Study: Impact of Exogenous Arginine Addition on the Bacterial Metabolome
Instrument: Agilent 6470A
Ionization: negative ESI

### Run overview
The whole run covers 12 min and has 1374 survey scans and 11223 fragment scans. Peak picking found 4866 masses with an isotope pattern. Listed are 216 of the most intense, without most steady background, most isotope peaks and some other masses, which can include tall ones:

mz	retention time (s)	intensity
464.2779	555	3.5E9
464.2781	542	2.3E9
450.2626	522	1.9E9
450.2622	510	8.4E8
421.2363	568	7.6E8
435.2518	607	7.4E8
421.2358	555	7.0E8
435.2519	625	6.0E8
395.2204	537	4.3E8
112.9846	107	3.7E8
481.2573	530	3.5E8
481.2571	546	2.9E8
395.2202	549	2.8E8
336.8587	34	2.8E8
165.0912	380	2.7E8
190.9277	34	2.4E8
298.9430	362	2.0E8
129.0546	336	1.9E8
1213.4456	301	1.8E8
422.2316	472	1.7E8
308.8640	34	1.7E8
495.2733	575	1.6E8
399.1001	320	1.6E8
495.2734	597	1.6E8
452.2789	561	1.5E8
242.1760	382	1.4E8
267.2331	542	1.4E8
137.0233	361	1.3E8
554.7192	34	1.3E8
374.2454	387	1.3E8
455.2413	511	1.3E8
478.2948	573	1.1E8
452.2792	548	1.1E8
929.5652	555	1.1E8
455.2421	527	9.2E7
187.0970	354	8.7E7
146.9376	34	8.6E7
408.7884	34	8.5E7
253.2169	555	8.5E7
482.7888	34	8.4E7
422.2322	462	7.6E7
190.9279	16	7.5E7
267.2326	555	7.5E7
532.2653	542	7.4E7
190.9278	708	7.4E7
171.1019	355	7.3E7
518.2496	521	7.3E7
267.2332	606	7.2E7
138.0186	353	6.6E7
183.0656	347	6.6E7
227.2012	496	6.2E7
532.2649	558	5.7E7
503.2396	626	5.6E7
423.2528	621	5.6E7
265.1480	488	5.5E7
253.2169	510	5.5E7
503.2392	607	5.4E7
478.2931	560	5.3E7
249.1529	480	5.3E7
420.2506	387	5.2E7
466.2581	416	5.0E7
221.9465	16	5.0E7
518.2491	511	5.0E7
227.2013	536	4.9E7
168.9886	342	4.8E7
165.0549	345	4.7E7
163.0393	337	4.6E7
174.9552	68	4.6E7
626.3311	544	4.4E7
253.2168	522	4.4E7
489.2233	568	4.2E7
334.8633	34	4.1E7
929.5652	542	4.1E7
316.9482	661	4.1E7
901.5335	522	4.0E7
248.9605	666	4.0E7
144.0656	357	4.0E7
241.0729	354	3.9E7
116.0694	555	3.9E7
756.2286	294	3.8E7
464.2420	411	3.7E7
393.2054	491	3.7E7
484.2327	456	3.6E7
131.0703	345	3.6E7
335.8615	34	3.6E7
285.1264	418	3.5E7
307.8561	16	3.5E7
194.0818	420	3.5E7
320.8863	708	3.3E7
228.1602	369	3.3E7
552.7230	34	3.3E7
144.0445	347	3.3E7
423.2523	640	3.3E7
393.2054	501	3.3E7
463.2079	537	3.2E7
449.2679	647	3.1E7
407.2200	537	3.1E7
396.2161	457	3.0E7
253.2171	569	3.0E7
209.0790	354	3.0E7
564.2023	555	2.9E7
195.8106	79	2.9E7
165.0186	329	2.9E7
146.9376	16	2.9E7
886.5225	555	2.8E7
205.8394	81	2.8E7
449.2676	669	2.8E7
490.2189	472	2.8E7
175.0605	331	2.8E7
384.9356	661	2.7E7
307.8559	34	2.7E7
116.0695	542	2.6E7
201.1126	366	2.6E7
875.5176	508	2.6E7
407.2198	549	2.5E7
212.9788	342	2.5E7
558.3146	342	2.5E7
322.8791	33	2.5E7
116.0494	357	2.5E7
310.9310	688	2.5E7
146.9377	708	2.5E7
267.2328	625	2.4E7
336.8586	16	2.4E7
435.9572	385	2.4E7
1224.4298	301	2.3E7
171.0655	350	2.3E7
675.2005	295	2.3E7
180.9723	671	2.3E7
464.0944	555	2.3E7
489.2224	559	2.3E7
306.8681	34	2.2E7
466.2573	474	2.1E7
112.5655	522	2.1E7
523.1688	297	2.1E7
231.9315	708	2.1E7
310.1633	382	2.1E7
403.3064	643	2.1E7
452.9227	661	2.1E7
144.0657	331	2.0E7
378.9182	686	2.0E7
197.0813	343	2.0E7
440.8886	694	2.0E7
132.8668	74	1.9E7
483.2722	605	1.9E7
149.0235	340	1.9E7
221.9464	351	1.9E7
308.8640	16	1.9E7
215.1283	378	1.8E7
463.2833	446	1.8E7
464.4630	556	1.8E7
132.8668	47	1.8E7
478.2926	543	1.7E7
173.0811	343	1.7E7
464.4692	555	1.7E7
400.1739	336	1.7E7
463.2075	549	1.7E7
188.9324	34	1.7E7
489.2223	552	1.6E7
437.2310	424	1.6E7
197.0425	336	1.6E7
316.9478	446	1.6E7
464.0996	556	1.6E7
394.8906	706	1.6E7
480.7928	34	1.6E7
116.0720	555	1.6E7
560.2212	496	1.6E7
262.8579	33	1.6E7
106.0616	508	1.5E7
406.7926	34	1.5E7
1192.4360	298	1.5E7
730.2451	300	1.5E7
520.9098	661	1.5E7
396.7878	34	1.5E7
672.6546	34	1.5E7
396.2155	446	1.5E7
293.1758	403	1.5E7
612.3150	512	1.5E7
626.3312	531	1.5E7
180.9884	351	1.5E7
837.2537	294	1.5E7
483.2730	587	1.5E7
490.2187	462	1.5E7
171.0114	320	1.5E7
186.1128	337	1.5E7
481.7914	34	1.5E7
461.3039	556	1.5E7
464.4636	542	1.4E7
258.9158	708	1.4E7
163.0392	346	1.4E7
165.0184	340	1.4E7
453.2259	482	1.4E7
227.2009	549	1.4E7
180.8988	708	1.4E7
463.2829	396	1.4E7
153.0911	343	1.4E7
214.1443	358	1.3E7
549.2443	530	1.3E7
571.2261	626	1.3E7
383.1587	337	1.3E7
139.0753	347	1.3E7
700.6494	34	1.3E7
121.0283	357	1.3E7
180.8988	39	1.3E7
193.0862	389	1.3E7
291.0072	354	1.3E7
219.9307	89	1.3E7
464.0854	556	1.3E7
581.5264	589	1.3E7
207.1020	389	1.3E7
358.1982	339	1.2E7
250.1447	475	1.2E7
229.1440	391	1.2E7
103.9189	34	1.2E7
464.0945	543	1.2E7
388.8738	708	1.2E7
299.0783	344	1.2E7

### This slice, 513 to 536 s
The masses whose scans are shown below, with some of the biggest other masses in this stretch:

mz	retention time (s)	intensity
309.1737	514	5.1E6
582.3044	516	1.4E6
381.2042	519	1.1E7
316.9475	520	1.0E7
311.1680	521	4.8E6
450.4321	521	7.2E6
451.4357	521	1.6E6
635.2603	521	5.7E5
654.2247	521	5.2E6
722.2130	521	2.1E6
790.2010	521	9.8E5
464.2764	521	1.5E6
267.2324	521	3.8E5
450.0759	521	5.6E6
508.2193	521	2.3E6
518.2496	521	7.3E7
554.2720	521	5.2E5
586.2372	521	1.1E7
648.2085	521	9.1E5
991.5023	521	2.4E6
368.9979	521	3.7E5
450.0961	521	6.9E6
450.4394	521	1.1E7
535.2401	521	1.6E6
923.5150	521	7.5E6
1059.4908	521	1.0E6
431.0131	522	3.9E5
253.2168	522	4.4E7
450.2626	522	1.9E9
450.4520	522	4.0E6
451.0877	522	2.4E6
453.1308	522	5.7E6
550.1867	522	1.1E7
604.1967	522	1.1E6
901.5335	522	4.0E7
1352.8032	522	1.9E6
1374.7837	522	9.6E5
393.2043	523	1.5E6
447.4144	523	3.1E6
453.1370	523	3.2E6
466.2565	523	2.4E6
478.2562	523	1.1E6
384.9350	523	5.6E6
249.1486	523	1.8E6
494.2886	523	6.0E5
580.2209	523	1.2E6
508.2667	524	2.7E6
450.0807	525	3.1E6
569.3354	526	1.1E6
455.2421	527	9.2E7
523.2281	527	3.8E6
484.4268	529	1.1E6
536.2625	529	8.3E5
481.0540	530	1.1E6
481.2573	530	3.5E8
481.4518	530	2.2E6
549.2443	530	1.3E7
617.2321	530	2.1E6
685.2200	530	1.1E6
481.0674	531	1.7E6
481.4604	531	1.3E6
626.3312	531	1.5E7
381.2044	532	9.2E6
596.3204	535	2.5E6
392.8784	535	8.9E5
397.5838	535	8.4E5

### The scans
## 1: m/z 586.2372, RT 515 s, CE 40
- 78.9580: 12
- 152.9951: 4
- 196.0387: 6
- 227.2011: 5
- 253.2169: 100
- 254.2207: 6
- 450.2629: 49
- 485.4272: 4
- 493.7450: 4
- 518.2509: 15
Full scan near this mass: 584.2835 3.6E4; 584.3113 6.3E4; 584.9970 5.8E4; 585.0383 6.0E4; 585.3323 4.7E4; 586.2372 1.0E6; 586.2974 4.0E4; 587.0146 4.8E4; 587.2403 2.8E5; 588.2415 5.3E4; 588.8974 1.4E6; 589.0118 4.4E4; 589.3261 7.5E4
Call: Tentative formulas, best first: C27H41NO11P-, score 0.30.

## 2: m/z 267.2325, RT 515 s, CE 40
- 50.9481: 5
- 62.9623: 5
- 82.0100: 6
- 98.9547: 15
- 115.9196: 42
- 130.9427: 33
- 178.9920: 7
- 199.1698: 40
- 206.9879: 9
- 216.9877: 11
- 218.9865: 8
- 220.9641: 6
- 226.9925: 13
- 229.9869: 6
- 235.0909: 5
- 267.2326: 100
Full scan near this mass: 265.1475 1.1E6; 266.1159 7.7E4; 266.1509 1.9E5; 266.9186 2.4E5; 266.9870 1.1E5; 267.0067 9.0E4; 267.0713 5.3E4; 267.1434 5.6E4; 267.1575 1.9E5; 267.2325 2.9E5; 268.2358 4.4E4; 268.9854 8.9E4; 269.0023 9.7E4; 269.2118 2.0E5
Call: Tentative composition C17H31O2-. May be an in-source fragment. The spectrum may be mixed.

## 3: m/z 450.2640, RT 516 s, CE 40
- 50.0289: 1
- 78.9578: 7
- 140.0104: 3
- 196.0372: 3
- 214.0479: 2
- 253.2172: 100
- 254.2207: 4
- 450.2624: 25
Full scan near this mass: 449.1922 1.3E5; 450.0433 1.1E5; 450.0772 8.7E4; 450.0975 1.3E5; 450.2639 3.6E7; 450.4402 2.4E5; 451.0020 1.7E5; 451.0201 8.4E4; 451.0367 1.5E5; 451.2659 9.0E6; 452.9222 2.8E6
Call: Level 3: LPE 16:1 | C21H42NO7P | [M-H]-.
Assigned peaks: 450.2624 C21H41NO7P- precursor; 253.2172 C16H29O2-; 78.9578 O3P-

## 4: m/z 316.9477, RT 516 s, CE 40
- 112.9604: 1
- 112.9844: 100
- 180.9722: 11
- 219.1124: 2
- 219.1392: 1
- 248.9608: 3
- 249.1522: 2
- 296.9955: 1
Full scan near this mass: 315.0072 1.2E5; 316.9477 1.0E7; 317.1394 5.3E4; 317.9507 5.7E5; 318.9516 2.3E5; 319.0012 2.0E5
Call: Tentative composition C13H2O8P-. May be an in-source fragment. Some main peaks are unassigned, so the spectrum may be mixed.

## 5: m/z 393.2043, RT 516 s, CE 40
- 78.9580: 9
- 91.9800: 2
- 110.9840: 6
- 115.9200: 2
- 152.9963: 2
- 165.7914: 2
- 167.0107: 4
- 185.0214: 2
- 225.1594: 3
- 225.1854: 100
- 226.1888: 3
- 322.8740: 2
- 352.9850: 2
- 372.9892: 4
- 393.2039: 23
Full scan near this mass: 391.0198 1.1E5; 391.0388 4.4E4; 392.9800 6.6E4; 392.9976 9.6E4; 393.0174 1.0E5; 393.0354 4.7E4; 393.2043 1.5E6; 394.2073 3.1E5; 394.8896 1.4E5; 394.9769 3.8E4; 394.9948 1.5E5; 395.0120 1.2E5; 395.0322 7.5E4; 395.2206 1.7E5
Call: C18H34O7P-; most likely C18H35O7P as [M-H]-. No structure assigned. Likely class: Glycerophospholipids.
Assigned peaks: 393.2039 C18H34O7P- precursor; 225.1854 C14H25O2-; 110.9840 CH4O4P-; 78.9580 O3P-
Chance of each structure for C18H35O7P [M-H]-: CCCCC=CCCCCCCCC(=O)OCC(O)COP(=O)(O)OC (in silico) 11%; CCCCC=CCCCCCCCC(=O)OC(CO)COP(=O)(O)OC (in silico) 7%; other 82%

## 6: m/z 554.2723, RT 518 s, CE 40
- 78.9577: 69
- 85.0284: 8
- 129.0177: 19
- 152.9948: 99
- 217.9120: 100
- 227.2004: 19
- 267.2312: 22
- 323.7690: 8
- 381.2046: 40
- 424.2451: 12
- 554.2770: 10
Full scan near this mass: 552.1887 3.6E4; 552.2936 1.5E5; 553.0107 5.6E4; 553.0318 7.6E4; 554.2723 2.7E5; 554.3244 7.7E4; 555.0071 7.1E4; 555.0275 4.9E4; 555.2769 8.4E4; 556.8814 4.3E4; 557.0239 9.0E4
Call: Ion formula C24H45NO11P-; adduct and structure open. Likely class: Glycerophospholipids.
Assigned peaks: 424.2451 C19H39NO7P-; 381.2046 C17H34O7P-; 267.2312 C17H31O2-; 227.2004 C14H27O2-; 152.9948 C3H6O5P-; 129.0177 C5H5O4-; 85.0284 C4H5O2-; 78.9577 O3P-

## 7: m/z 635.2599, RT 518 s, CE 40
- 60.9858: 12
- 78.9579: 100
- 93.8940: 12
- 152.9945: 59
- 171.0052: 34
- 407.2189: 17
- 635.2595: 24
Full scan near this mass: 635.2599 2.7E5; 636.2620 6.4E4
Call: Tentative formulas, best first: C32H44O11P-, score 0.31.

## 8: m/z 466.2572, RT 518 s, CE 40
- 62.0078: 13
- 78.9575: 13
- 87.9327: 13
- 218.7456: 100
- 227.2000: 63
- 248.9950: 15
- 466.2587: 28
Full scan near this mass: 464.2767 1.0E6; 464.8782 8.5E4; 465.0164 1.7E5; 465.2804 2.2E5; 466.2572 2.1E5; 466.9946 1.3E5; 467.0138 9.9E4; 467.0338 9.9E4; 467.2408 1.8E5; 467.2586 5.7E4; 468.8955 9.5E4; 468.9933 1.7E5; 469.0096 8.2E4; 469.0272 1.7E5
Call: Tentative composition C21H41NO8P-. This scan alone may not settle the call. Some main peaks are unassigned, so the spectrum may be mixed.

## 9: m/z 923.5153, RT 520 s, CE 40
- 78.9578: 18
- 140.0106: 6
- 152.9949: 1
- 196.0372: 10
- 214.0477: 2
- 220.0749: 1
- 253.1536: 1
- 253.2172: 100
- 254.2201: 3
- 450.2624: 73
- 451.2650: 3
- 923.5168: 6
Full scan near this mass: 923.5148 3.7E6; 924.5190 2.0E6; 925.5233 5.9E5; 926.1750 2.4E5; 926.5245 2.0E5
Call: Elutes with scan 3, and the two masses fit one molecule, C21H42NO7P, as [M-H]- there and [2M+Na-2H]- here. The ion is then C42H82N2NaO14P2-.
Assigned peaks: 923.5168 C42H82N2NaO14P2- precursor; 78.9578 O3P-

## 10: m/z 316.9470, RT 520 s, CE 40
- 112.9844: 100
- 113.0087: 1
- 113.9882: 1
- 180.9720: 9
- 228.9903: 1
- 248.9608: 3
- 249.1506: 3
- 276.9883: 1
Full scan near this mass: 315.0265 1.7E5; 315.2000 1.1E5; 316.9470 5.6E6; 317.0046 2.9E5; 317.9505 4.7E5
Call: Reads as salt cluster ion (C5HO6F6Na2-).

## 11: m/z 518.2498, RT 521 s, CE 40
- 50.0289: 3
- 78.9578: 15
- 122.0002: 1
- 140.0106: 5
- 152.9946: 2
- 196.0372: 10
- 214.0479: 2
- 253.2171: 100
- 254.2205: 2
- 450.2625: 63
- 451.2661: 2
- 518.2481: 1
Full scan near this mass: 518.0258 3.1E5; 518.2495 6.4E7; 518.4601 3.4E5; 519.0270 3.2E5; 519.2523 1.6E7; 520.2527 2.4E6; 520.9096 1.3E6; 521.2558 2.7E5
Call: Elutes with scan 3, and the two masses fit one molecule, C21H42NO7P, as [M-H]- there and [M-H+HCOONa]- here. Without that clue: Tentative composition C24H41NO9P-. This ion alone may not settle the call.
Assigned peaks: 518.2481 C24H41NO9P- precursor; 253.2171 C16H29O2-; 140.0106 C2H7NO4P-; 78.9578 O3P-

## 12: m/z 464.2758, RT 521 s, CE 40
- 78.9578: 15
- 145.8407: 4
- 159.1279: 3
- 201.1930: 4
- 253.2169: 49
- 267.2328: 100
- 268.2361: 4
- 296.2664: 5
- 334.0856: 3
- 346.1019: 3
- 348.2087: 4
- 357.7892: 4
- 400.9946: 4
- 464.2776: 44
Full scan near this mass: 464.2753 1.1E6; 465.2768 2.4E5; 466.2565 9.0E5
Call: A weak lead: LPE 17:1, C22H44NO7P, [M-H]-.
Assigned peaks: 464.2776 C22H43NO7P- precursor; 267.2328 C17H31O2-; 253.2169 C16H29O2-; 78.9578 O3P-

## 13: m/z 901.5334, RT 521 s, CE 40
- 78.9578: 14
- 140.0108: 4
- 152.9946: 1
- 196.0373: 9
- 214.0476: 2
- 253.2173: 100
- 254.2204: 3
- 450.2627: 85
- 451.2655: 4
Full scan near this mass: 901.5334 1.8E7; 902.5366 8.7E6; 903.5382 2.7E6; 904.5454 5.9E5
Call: Appears at about the same time as scan 3, and the two masses fit one molecule, C21H42NO7P, as [M-H]- there and [2M-H]- here. The ion is then C42H83N2O14P2-.
Assigned peaks: 140.0108 C2H7NO4P-; 78.9578 O3P-

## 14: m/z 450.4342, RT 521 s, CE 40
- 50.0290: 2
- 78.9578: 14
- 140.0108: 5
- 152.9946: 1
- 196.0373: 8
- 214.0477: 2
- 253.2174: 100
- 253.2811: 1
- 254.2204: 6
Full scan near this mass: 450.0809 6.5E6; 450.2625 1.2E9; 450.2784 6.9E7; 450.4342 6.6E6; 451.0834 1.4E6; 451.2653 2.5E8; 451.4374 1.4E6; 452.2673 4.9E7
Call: Tentative formulas, best first: C29H56NO2-, score 0.44. The spectrum may be mixed.

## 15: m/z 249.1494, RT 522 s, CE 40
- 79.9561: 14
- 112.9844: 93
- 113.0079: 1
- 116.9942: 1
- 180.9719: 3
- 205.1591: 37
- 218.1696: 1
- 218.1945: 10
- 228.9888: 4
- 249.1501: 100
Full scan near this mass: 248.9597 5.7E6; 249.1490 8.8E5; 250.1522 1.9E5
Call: Ion formula C12H25O3S-; adduct and structure open. This scan alone may not settle the call. The spectrum may be mixed.

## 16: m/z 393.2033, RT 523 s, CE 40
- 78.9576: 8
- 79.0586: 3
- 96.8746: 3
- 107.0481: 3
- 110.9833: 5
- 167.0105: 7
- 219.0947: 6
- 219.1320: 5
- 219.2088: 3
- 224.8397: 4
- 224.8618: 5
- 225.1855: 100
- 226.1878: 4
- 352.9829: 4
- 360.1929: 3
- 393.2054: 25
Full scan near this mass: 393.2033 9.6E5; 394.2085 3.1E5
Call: C18H34O7P-; most likely C18H35O7P as [M-H]-. No structure assigned. Likely class: Glycerophospholipids.
Assigned peaks: 393.2054 C18H34O7P- precursor; 225.1855 C14H25O2-; 167.0105 C4H8O5P-; 110.9833 CH4O4P-; 78.9576 O3P-
Chance of each structure for C18H35O7P [M-H]-: CCCCC=CCCCCCCCC(=O)OCC(O)COP(=O)(O)OC (in silico) 11%; CCCCC=CCCCCCCCC(=O)OC(CO)COP(=O)(O)OC (in silico) 7%; other 82%

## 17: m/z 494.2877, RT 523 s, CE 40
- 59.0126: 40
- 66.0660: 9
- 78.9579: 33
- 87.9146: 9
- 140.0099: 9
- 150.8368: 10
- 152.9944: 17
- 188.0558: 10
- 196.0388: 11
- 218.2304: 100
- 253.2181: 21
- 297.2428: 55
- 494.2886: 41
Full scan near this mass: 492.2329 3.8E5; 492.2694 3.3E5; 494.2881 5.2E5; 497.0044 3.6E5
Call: Tentative composition C23H45NO8P-.
Assigned peaks: 494.2886 C23H45NO8P- precursor; 297.2428 C18H33O3-; 253.2181 C16H29O2-; 188.0558 C7H10NO5-; 152.9944 C3H6O5P-; 140.0099 C2H7NO4P-; 78.9579 O3P-; 59.0126 C2H3O2-

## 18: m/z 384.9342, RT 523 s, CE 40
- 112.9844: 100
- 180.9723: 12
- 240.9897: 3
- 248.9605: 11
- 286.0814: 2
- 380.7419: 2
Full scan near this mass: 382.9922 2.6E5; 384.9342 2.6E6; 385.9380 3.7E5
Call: Reads as salt cluster ion (C6O6F9Na2-).

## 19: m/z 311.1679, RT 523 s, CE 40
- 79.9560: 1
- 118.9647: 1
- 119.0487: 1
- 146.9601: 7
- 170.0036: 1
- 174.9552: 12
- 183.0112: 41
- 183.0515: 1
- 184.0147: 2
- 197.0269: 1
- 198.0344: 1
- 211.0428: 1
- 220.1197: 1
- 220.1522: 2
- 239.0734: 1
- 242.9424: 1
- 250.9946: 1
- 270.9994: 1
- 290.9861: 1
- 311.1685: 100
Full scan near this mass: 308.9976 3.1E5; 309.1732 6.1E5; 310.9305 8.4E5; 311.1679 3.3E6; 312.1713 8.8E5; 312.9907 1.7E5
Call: C17H27O3S-; most likely C17H28O3S as [M-H]-. No structure assigned. Likely class: Benzene and substituted derivatives.
Assigned peaks: 311.1685 C17H27O3S- precursor; 183.0112 C8H7O3S-
Chance of each structure for C17H28O3S [M-H]-: 4-undecan-3-ylbenzenesulfonic acid, CCCCCCCCC(CC)c1ccc(S(=O)(=O)O)cc1 12%; 4-undecan-6-ylbenzenesulfonic acid, CCCCCC(CCCCC)c1ccc(S(=O)(=O)O)cc1 11%; 4-undecan-2-ylbenzenesulfonic acid, CCCCCCCCCC(C)c1ccc(S(=O)(=O)O)cc1 6%; C11-LAS, CCCCCCC(CCCC)c1ccc(S(=O)(=O)O)cc1 5%; other 66%

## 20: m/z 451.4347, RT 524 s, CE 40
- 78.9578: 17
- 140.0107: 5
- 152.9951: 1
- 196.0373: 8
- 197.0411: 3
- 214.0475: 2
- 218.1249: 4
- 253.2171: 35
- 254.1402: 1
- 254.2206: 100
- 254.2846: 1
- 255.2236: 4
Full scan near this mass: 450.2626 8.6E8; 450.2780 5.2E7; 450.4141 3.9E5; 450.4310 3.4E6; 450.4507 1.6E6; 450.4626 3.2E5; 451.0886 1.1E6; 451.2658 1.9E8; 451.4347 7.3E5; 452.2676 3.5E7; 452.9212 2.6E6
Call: Tentative formulas, best first: C27H55N4O-, score 0.08. The spectrum may be mixed.

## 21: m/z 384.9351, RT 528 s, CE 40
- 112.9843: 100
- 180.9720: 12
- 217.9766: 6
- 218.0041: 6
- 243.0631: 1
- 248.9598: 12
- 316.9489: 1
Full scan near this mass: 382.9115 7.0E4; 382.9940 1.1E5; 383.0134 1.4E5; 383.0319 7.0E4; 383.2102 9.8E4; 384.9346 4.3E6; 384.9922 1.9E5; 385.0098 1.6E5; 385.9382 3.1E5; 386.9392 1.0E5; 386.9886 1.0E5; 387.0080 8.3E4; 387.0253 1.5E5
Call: Reads as salt cluster ion (C6O6F9Na2-).

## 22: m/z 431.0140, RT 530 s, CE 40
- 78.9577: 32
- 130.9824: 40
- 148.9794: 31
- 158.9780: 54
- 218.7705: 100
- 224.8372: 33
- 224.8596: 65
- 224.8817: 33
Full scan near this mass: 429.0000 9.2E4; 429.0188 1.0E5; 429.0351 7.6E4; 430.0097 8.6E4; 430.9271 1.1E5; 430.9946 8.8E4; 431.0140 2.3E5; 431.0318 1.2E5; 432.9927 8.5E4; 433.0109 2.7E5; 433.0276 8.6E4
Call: Likely inorganic or metal-containing ion. The spectrum may be mixed.

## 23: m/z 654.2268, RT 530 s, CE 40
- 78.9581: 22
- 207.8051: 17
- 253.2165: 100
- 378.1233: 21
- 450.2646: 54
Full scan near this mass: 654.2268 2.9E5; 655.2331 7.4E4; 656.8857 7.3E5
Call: Tentative formulas, best first: C30H41NO13P-, score 0.11.

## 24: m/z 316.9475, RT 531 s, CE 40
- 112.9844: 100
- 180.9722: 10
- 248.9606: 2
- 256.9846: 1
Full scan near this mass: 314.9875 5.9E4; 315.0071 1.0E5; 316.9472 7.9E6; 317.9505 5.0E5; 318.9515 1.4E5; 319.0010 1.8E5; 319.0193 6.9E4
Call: Ion formula C13H2O8P-; adduct and structure open. May be an in-source fragment. Some main peaks are unassigned, so the spectrum may be mixed.

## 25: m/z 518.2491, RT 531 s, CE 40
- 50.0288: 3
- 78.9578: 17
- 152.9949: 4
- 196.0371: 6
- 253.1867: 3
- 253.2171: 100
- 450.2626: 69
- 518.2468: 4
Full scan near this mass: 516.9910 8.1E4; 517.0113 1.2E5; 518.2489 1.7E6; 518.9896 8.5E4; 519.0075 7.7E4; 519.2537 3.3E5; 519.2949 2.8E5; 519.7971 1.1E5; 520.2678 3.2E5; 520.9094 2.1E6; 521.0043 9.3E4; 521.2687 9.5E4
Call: This mass peaks at the same time as that of scan 3, and the two masses fit one molecule, C21H42NO7P, as [M-H]- there and [M-H+HCOONa]- here. From this scan alone: Tentative composition C24H41NO9P-. This ion alone may not settle the call.
Assigned peaks: 518.2468 C24H41NO9P- precursor; 253.2171 C16H29O2-; 78.9578 O3P-

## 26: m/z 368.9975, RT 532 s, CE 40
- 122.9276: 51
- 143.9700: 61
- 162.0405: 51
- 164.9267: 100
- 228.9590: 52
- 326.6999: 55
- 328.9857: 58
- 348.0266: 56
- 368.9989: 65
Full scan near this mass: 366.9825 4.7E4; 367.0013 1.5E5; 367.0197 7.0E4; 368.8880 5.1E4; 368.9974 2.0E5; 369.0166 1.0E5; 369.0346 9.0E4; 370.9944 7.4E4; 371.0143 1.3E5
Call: Likely inorganic or metal-containing ion. The spectrum may be mixed.

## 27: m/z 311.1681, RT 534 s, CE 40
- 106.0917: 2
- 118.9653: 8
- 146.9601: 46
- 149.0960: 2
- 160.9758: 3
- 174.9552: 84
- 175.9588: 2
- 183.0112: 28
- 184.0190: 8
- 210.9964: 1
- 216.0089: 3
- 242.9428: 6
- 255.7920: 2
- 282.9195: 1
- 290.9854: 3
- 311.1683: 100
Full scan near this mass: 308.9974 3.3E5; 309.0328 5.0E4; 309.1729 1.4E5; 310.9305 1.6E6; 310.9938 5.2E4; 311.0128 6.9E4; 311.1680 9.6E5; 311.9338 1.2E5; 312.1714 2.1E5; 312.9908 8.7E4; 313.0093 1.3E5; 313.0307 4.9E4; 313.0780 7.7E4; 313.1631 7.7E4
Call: Ion formula C17H27O3S-; adduct and structure open. This scan alone may not settle the call. Some main peaks are unassigned, so the spectrum may be mixed. The spectrum may be mixed.

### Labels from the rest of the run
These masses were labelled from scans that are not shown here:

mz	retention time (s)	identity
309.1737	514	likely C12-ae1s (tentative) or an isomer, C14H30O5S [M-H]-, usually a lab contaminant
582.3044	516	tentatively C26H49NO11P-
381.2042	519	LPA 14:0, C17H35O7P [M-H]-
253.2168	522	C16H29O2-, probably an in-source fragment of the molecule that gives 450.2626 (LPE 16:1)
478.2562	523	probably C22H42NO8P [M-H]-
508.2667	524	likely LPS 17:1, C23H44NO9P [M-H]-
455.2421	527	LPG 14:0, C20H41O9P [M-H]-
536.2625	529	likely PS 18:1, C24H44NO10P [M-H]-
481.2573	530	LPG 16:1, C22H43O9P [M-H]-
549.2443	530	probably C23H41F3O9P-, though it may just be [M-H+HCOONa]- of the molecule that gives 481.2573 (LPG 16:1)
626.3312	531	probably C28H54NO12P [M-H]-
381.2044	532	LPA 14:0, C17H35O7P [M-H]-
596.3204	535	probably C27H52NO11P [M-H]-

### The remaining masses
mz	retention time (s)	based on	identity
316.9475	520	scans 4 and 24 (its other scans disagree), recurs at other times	tentatively C13H2O8P- (the spectrum may be mixed) (perhaps background, or a peak's tail)
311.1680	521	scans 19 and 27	probably C17H28O3S [M-H]-
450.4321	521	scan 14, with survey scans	probably an isotope peak of 450.0961
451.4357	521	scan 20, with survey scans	probably an isotope peak of 451.0995
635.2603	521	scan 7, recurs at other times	unassigned (perhaps background, or a peak's tail)
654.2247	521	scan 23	unassigned
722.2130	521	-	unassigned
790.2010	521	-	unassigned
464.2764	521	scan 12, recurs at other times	tentatively LPE 17:1, C22H44NO7P [M-H]- (perhaps background, or a peak's tail)
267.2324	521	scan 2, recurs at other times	tentatively C17H31O2- (the spectrum may be mixed) (perhaps background, or a peak's tail)
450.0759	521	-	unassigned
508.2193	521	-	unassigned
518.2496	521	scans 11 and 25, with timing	tentatively C24H41NO9P-, though it may just be [M-H+HCOONa]- of the molecule that gives 450.2626 (LPE 16:1)
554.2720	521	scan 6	C24H45NO11P-
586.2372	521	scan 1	unassigned
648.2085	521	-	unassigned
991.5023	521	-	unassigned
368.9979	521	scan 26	probably an inorganic or metal-containing ion
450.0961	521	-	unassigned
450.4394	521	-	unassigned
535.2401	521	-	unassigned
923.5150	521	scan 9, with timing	probably [2M+Na-2H]- of the molecule that gives 450.2626 (LPE 16:1)
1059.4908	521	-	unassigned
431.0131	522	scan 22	probably an inorganic or metal-containing ion
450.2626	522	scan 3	LPE 16:1, C21H42NO7P [M-H]-
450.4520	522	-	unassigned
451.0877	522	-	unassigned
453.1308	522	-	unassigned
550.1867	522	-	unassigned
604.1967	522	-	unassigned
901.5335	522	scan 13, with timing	probably [2M-H]- of the molecule that gives 450.2626 (LPE 16:1)
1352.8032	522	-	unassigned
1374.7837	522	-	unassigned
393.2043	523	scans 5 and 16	probably C18H35O7P [M-H]-
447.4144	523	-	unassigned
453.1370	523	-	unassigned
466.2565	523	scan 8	tentatively C21H41NO8P- (the spectrum may be mixed)
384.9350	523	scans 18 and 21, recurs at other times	probably a salt cluster ion (perhaps background, or a peak's tail)
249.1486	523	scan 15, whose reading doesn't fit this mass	unassigned
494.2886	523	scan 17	tentatively C23H45NO8P-
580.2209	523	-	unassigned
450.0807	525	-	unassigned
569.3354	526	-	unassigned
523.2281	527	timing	probably [M-H+HCOONa]- of the molecule that gives 455.2421 (LPG 14:0)
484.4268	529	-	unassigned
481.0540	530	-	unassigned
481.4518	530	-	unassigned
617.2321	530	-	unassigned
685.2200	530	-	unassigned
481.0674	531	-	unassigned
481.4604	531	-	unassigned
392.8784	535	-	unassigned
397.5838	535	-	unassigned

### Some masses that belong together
- At 522 s, 4 masses probably come from one molecule, LPE 16:1 (C21H42NO7P): 450.2626 [M-H]-, 901.5335 [2M-H]-, 923.5150 [2M+Na-2H]- and 253.2168 fragment.
- At 527 s, 2 masses probably come from one molecule, LPG 14:0 (C20H41O9P): 455.2421 [M-H]- and 523.2281 [M-H+HCOONa]-.